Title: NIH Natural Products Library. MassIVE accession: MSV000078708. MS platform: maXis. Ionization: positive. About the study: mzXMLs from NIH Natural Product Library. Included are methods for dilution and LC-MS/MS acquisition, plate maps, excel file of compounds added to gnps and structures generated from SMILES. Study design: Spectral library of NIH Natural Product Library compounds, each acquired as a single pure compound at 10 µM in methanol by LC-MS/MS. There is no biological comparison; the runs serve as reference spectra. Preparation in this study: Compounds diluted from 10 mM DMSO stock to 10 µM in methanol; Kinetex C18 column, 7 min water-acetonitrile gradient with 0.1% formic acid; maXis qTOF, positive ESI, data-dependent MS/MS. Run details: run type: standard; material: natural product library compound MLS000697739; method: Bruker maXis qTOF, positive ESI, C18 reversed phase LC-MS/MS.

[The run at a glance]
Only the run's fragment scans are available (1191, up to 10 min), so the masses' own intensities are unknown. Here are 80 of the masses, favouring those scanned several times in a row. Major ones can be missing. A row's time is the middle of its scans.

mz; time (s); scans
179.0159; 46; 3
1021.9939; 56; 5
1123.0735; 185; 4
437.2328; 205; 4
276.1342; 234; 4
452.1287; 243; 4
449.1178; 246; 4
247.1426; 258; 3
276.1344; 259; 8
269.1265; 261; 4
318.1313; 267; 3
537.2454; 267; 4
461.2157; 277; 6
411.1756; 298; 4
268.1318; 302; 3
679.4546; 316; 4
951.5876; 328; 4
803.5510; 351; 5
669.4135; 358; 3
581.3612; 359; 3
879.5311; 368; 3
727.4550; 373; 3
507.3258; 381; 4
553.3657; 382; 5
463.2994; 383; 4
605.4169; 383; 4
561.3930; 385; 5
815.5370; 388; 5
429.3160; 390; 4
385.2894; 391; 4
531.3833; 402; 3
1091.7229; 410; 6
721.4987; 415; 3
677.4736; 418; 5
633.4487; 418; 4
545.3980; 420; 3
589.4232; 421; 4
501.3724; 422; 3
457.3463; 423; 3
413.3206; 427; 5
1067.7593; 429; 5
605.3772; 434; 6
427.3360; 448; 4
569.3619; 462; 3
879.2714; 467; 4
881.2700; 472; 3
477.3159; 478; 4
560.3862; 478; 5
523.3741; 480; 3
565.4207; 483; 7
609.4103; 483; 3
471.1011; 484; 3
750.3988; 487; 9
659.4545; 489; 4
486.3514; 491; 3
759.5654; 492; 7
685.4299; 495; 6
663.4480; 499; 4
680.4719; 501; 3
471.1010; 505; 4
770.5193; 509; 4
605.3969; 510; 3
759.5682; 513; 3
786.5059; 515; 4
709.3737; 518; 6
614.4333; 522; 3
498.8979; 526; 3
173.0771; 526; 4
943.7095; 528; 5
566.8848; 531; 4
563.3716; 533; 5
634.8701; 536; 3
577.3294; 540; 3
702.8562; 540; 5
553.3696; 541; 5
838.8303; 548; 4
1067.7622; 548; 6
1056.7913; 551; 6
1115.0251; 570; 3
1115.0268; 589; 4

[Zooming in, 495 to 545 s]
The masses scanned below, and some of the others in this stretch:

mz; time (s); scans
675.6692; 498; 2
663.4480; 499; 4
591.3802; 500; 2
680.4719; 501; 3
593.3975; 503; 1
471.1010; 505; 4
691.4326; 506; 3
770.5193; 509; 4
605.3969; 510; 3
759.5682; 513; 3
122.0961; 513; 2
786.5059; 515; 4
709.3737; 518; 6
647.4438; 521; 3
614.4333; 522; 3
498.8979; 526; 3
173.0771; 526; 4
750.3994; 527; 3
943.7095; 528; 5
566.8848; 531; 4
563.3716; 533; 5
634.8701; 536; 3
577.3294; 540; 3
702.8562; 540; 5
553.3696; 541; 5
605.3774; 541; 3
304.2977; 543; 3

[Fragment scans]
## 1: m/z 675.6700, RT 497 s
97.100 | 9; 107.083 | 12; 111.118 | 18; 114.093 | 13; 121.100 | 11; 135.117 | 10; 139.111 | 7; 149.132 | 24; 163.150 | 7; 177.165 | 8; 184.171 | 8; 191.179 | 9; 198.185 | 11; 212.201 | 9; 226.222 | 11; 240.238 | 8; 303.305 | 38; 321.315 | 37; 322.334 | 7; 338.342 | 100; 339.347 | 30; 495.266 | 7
Ion formula C44H87N2O2+; adduct and structure open. Confidence 0.99. Likely class: Fatty Acyls.
Peak assignments: 338.342 = C22H44NO+; 321.315 = C22H41O+; 212.201 = C13H26NO+; 198.185 = C12H24NO+; 191.179 = C14H23+; 184.171 = C11H22NO+; 177.165 = C13H21+; 163.150 = C12H19+; 149.132 = C11H17+; 139.111 = C9H15O+; 135.117 = C10H15+; 121.100 = C9H13+; 114.093 = C6H12NO+; 111.118 = C8H15+; 107.083 = C3H11N2O2+; 97.100 = C7H13+

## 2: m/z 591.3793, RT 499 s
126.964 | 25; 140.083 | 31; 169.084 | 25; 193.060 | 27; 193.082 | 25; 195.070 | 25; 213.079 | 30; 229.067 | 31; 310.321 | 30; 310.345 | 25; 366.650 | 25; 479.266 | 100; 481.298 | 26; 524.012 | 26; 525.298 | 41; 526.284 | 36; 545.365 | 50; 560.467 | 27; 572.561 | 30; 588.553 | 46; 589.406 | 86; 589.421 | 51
No annotation.

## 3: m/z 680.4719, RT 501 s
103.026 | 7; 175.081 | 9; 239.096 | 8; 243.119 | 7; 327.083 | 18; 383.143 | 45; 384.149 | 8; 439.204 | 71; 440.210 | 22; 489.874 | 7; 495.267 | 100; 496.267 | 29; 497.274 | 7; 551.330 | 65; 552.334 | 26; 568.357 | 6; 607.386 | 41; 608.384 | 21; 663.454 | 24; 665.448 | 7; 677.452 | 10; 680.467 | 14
Ion formula C42H67NO4P+; adduct and structure open. Confidence 0.94. Likely class: Organic phosphoric acids and derivatives.
Peak assignments: 663.454 = C42H64O4P+ (loss of NH3); 608.384 = C37H55NO4P+ (loss of C5H12); 607.386 = C38H56O4P+ (loss of C4H11N); 568.357 = C34H51NO4P+; 551.330 = C34H48O4P+; 496.267 = C29H39NO4P+; 495.267 = C30H40O4P+; 439.204 = C26H32O4P+; 383.143 = C22H24O4P+; 243.119 = C19H15+

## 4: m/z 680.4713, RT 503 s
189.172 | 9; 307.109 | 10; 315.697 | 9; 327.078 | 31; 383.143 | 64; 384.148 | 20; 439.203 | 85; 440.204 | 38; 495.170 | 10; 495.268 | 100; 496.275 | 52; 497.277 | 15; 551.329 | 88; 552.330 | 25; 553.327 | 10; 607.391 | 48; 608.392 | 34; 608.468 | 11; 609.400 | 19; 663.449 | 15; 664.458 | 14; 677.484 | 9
Ion formula C42H67NO4P+; adduct and structure open. Confidence 0.94. Likely class: Organic phosphoric acids and derivatives.
Peak assignments: 664.458 = C41H63NO4P+ (loss of CH4); 663.449 = C42H64O4P+ (loss of NH3); 608.392 = C37H55NO4P+ (loss of C5H12); 607.391 = C38H56O4P+ (loss of C4H11N); 551.329 = C34H48O4P+; 495.268 = C30H40O4P+; 439.203 = C26H32O4P+; 383.143 = C22H24O4P+

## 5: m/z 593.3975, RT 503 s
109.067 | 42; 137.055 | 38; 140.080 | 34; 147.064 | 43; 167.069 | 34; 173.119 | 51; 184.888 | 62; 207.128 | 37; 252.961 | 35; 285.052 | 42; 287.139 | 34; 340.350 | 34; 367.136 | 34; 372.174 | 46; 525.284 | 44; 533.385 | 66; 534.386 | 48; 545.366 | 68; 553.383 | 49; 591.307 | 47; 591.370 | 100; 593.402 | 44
Tentative composition C32H58NaO8+. This scan alone may not settle the call. Some main peaks are unassigned, so the spectrum may be mixed.

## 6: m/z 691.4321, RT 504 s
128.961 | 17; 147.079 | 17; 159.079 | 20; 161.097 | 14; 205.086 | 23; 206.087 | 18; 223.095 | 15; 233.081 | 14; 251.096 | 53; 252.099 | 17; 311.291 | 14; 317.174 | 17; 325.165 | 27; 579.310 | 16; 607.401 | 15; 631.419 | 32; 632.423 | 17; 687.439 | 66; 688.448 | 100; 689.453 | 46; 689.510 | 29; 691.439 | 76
Losses from the precursor: C2H4O2 to 631.419.

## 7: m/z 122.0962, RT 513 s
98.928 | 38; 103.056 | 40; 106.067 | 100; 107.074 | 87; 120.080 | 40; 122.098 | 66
Likely formula C8H11N ([M+H]+, ion C8H12N+). Confidence 0.98.
Peak assignments: 122.098 = C8H12N+ (precursor); 106.067 = C7H8N+ (loss of CH4)
Ranked candidates for C8H11N [M+H]+: N,N-Dimethylaniline, CN(C)c1ccccc1 48%; 3,4-Dimethylaniline, Cc1ccc(N)cc1C 12%; 2,4-Dimethylaniline, Cc1ccc(N)c(C)c1 10%; something else 30%

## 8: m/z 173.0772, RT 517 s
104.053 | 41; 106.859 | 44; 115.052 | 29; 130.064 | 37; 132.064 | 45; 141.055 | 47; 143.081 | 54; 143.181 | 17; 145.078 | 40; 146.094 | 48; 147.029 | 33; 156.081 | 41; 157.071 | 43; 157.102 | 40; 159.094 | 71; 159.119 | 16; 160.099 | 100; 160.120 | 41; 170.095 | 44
Low-mass fragments fit 132.064 C5H10NO3+.

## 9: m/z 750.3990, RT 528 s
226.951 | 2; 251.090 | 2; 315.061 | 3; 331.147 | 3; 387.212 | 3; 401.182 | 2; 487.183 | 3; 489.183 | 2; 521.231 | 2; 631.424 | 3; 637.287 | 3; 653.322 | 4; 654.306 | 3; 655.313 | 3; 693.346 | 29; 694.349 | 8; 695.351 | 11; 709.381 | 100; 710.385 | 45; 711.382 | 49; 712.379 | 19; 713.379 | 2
Formula candidates: C46H56NO8+, score 0.20.

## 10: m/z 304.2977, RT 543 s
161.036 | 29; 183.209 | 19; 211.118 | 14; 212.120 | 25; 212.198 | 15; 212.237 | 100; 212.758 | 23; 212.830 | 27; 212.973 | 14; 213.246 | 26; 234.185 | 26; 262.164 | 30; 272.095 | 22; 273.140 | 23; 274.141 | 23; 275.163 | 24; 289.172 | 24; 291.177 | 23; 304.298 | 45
Tentative composition C21H38N+. This scan alone may not settle the call. Some main peaks are unassigned, so the spectrum may be mixed.

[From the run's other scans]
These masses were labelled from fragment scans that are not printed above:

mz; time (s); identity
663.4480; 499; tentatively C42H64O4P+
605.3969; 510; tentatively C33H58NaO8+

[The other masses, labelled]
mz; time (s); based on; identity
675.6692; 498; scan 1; C44H87N2O2+
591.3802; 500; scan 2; unassigned
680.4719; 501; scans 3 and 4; C42H67NO4P+
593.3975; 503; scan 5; tentatively C32H58NaO8+ (the spectrum may be mixed)
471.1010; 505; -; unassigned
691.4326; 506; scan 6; unassigned
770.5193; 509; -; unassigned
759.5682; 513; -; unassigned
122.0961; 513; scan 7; probably C8H11N [M+H]+
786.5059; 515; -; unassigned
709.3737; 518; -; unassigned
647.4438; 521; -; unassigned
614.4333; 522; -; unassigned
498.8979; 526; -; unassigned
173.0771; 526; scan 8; unassigned
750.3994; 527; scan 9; unassigned
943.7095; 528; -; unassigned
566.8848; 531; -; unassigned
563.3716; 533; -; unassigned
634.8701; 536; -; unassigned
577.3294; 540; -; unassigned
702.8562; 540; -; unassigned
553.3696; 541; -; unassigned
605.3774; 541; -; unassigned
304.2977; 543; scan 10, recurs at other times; tentatively C21H38N+ (the spectrum may be mixed) (perhaps background, or a peak's tail)